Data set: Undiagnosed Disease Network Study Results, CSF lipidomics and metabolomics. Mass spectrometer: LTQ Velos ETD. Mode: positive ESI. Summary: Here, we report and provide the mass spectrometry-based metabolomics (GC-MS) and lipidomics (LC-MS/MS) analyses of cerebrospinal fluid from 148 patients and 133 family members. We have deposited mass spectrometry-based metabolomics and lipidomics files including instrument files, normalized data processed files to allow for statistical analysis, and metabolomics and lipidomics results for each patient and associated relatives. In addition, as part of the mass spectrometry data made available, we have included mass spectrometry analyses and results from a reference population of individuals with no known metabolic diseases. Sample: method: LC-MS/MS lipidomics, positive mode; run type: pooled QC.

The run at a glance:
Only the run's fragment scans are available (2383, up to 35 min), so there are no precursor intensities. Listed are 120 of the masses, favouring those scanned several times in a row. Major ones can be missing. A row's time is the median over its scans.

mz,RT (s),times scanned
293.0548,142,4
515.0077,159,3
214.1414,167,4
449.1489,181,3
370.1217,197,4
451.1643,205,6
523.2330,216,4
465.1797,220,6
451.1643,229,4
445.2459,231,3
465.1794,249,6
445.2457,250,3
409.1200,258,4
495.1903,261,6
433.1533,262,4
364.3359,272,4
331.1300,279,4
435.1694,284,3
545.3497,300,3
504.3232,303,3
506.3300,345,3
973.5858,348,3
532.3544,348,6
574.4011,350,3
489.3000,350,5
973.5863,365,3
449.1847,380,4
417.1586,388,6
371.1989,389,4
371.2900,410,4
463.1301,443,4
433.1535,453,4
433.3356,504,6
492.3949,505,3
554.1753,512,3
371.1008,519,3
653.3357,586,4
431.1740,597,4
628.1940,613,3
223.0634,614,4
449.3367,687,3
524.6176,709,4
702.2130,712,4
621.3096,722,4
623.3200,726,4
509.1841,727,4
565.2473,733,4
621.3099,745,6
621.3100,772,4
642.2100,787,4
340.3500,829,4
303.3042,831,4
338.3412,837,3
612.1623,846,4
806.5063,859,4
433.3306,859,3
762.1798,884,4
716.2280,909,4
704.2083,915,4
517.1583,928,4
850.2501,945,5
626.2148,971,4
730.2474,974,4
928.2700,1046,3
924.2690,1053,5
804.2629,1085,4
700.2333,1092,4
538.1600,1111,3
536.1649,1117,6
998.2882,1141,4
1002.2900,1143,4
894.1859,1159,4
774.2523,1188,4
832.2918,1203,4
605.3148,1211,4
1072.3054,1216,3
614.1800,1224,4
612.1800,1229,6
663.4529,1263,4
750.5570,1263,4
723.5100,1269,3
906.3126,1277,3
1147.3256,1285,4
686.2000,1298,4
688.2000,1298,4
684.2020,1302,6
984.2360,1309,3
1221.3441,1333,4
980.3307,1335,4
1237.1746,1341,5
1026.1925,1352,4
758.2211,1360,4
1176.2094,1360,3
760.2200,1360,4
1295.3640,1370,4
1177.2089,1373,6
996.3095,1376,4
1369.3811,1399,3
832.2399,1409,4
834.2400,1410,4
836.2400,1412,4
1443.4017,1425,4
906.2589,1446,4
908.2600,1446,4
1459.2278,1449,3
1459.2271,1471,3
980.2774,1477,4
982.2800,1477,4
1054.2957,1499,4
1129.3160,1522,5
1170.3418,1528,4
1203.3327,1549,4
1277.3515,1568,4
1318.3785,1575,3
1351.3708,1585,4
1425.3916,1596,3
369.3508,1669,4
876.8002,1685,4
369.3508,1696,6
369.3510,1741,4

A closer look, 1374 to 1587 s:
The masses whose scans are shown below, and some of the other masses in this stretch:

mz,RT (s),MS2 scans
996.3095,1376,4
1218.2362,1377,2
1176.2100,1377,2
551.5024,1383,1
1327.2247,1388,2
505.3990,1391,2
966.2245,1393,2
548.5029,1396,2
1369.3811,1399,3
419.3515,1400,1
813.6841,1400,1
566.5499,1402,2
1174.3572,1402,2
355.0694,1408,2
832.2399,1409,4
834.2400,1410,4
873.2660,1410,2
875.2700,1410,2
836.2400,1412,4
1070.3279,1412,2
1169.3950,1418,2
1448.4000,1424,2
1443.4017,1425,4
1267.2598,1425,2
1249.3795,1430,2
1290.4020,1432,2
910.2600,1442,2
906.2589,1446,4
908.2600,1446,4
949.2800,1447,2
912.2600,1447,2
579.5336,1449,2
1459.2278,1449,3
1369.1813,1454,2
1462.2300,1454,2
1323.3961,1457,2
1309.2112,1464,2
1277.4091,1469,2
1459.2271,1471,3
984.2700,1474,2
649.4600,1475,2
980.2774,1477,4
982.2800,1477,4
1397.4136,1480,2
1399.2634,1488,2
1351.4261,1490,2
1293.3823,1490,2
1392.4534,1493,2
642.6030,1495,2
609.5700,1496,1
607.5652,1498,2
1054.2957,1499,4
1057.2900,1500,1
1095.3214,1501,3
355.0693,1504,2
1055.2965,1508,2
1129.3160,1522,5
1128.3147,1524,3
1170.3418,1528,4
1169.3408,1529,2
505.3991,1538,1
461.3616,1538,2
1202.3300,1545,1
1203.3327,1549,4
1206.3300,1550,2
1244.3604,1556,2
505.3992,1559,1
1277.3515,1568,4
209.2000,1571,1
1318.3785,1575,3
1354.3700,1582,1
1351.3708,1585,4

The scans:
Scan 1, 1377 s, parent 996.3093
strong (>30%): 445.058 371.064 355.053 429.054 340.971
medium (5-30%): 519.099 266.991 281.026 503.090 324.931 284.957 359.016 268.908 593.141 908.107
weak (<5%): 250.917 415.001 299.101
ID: Reads as siloxane background ion. This scan alone may not settle the call.

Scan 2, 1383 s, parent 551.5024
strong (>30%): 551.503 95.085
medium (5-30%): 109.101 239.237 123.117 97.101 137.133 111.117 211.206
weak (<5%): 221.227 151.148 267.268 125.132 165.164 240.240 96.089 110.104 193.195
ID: Composition C35H67O4+; not identified further. Class: Glycerolipids.
Peaks: 551.503 C35H67O4+ precursor; 267.268 C18H35O+; 239.237 C16H31O+; 221.227 C16H29+; 211.206 C14H27O+; 165.164 C12H21+; 151.148 C11H19+; 137.133 C10H17+; 125.132 C9H17+; 123.117 C9H15+; 111.117 C8H15+; 109.101 C8H13+; 97.101 C7H13+; 95.085 C7H11+

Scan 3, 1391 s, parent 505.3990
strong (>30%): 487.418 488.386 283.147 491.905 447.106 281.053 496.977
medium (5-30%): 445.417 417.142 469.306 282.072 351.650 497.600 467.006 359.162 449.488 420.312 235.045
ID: Best ion formula, uncertain: C30H53N2O4+. This scan alone may not settle the call.

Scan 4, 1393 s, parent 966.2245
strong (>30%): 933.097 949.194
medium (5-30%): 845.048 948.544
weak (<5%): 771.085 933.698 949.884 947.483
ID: Reads as siloxane background ion. This scan alone may not settle the call.

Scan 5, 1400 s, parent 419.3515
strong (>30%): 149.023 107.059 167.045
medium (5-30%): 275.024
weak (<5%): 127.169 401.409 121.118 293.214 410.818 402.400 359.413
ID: Best ion formula, uncertain: C27H47O3+. This scan alone may not settle the call. Much of the strong signal is not assigned to this ion.

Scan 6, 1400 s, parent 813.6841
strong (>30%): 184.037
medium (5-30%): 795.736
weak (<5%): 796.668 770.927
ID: Tentatively the lipid SM 42:2;O2 (C47H93N2O6P, [M+H]+). This scan alone may not settle the call.
Peaks: 184.037 C4H11NO5P+

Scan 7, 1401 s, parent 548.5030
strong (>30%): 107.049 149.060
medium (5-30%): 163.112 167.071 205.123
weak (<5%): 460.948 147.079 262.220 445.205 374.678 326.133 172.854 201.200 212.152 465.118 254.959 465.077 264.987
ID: Likely Irganox 1076, CCCCCCCCCCCCCCCCCCOC(=O)CCc1cc(C(C)(C)C)c(O)c(C(C)(C)C)c1 or a close isomer (C35H62O3, [M+NH4]+). Class: Fatty Acyls.
Peaks: 205.123 C13H17O2+; 167.071 C9H11O3+; 163.112 C11H15O+; 149.060 C9H9O2+; 107.049 C7H7O+

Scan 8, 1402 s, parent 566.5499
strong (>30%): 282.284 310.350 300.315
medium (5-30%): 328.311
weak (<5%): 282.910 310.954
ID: Best ion formula, uncertain: C36H72NO3+. Much of the strong signal is not assigned to this ion.

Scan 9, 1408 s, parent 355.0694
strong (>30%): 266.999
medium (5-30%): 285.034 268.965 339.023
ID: Reads as siloxane background ion. This scan alone may not settle the call.

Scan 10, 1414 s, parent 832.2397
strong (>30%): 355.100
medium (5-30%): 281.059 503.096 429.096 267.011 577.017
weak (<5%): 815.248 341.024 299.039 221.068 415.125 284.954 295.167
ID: Reads as siloxane background ion. This scan alone may not settle the call.

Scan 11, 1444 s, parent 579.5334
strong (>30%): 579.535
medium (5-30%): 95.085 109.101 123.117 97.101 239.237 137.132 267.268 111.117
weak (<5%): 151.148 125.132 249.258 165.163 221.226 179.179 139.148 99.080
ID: Best ion formula, uncertain: C37H71O4+.
Peaks: 579.535 C37H71O4+ precursor; 267.268 C18H35O+; 249.258 C18H33+; 239.237 C16H31O+; 221.226 C16H29+; 165.163 C12H21+; 151.148 C11H19+; 137.132 C10H17+; 125.132 C9H17+; 123.117 C9H15+; 111.117 C8H15+; 109.101 C8H13+; 97.101 C7H13+; 95.085 C7H11+

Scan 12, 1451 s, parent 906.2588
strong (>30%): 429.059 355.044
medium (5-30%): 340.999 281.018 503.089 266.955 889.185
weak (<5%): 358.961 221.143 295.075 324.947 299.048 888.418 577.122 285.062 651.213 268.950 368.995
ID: Reads as siloxane background ion. This scan alone may not settle the call.

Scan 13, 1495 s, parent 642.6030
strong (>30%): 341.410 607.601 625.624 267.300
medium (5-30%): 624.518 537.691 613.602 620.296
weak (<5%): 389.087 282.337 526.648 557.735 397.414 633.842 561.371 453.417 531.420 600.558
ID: Composition C39H80NO5+; not identified further. This scan alone may not settle the call.

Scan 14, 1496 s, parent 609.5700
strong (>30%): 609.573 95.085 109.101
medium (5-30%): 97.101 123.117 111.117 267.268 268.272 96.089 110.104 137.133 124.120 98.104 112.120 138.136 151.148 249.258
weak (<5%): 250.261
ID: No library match. No formula scored well. Small ions: 151.148 C11H19+, 137.133 C10H17+, 123.117 C9H15+, 111.117 C8H15+, 109.101 C8H13+, 97.101 C7H13+, 95.085 C7H11+.

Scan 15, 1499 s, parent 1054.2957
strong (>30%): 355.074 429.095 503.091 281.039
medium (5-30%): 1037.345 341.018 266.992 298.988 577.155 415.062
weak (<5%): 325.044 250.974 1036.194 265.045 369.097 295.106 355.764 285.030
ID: Reads as siloxane background ion. This scan alone may not settle the call.

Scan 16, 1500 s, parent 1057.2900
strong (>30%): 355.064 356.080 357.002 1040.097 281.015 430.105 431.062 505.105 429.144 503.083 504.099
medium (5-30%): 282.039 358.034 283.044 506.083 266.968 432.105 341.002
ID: Reads as siloxane background ion. This scan alone may not settle the call.

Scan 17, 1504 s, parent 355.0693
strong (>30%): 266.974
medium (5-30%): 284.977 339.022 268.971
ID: Reads as inorganic or metal-containing ion.

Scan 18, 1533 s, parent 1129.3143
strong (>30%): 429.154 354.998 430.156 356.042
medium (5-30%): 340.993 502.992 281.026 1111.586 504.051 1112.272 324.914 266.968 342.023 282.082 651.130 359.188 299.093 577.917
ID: Reads as siloxane background ion. This scan alone may not settle the call.

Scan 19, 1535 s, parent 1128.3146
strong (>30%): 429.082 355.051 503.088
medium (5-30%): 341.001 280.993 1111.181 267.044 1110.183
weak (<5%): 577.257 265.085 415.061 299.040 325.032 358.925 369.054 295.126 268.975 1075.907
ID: Reads as siloxane background ion. This scan alone may not settle the call.

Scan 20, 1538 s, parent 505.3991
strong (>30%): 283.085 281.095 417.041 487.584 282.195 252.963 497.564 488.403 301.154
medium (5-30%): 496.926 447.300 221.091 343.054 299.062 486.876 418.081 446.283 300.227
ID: Best ion formula, uncertain: C30H53N2O4+. This scan alone may not settle the call. Much of the strong signal is not assigned to this ion.

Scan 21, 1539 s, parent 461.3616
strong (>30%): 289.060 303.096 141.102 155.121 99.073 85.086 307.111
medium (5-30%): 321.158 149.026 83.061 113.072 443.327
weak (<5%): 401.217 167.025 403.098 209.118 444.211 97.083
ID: Composition C29H49O4+; not identified further. This scan alone may not settle the call. Much of the strong signal is not assigned to this ion.

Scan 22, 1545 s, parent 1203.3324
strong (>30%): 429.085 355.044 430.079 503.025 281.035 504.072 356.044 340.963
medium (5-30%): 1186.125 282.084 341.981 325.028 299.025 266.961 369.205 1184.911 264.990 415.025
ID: Reads as siloxane background ion. This scan alone may not settle the call.

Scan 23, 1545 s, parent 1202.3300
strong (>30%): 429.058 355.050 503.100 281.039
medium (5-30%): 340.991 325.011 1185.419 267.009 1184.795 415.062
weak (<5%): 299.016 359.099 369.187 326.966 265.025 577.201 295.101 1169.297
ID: Reads as siloxane background ion. This scan alone may not settle the call.

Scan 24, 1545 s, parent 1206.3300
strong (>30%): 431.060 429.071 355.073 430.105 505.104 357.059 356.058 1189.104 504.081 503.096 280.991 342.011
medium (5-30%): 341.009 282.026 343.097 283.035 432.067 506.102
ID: Reads as siloxane background ion. This scan alone may not settle the call.

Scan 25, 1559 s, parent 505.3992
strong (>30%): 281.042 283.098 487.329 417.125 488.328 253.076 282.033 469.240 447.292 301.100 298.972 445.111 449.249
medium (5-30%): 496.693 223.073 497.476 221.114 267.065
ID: Best ion formula, uncertain: C30H53N2O4+. This scan alone may not settle the call. Much of the strong signal is not assigned to this ion.

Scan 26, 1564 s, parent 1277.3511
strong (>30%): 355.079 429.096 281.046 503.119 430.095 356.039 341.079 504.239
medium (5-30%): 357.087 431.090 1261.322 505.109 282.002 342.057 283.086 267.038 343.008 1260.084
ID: Reads as siloxane background ion. This scan alone may not settle the call.

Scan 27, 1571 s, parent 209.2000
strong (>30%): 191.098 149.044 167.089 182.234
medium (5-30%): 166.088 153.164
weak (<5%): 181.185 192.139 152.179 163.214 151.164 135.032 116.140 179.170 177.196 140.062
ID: Composition C13H25N2+; not identified further. This scan alone may not settle the call. Much of the strong signal is not assigned to this ion.

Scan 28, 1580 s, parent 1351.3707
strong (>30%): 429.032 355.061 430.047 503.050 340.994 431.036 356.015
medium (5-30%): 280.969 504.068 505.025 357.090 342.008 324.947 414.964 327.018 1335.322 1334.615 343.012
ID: Reads as siloxane background ion. This scan alone may not settle the call.

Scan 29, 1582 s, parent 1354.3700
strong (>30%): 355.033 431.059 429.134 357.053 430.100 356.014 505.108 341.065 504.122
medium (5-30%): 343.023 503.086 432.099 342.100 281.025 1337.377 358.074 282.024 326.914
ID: Reads as siloxane background ion. This scan alone may not settle the call.

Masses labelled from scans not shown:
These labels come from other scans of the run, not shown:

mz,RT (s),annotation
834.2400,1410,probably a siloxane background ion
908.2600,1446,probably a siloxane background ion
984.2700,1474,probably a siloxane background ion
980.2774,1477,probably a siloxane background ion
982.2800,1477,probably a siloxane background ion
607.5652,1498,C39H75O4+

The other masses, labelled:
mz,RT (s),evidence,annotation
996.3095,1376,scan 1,probably a siloxane background ion
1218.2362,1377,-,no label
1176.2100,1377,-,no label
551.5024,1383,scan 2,C35H67O4+
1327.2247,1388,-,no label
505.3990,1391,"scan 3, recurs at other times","tentatively C30H53N2O4+ (perhaps background, or a peak's tail)"
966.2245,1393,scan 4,probably a siloxane background ion
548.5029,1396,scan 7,"likely Irganox 1076 or an isomer, C35H62O3 [M+NH4]+, usually a lab contaminant"
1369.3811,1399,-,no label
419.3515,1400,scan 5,tentatively C27H47O3+ (the spectrum may be mixed)
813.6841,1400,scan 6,"tentatively SM 42:2;O2, C47H93N2O6P [M+H]+"
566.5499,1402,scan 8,tentatively C36H72NO3+ (the spectrum may be mixed)
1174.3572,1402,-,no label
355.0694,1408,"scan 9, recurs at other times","probably a siloxane background ion (perhaps background, or a peak's tail)"
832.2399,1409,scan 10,probably a siloxane background ion
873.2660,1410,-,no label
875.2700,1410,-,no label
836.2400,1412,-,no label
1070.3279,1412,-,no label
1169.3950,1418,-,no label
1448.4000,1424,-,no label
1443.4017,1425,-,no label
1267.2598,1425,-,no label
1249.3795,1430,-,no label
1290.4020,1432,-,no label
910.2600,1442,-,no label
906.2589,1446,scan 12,probably a siloxane background ion
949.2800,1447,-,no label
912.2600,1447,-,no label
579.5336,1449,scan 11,tentatively C37H71O4+
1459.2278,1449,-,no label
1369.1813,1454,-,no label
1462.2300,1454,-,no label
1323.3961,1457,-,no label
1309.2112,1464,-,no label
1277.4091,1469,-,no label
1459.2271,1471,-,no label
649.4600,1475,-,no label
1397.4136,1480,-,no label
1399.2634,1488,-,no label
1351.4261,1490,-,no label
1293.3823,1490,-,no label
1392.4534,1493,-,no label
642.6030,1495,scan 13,probably C39H80NO5+
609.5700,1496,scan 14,no label
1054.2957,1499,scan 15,probably a siloxane background ion
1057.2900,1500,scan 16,probably a siloxane background ion
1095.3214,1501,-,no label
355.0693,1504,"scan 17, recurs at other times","probably an inorganic or metal-containing ion (perhaps background, or a peak's tail)"
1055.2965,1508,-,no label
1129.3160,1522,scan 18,probably a siloxane background ion
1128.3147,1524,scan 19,probably a siloxane background ion
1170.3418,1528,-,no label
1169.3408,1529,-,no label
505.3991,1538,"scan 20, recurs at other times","tentatively C30H53N2O4+ (the spectrum may be mixed) (perhaps background, or a peak's tail)"
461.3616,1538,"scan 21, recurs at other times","probably C29H49O4+ (the spectrum may be mixed) (perhaps background, or a peak's tail)"
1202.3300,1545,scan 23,probably a siloxane background ion
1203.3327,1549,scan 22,probably a siloxane background ion
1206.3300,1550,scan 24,probably a siloxane background ion
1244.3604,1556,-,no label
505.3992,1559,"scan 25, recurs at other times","tentatively C30H53N2O4+ (the spectrum may be mixed) (perhaps background, or a peak's tail)"
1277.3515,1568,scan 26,probably a siloxane background ion
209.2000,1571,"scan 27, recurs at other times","probably C13H25N2+ (the spectrum may be mixed) (perhaps background, or a peak's tail)"
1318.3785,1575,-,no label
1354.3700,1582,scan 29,probably a siloxane background ion
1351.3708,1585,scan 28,probably a siloxane background ion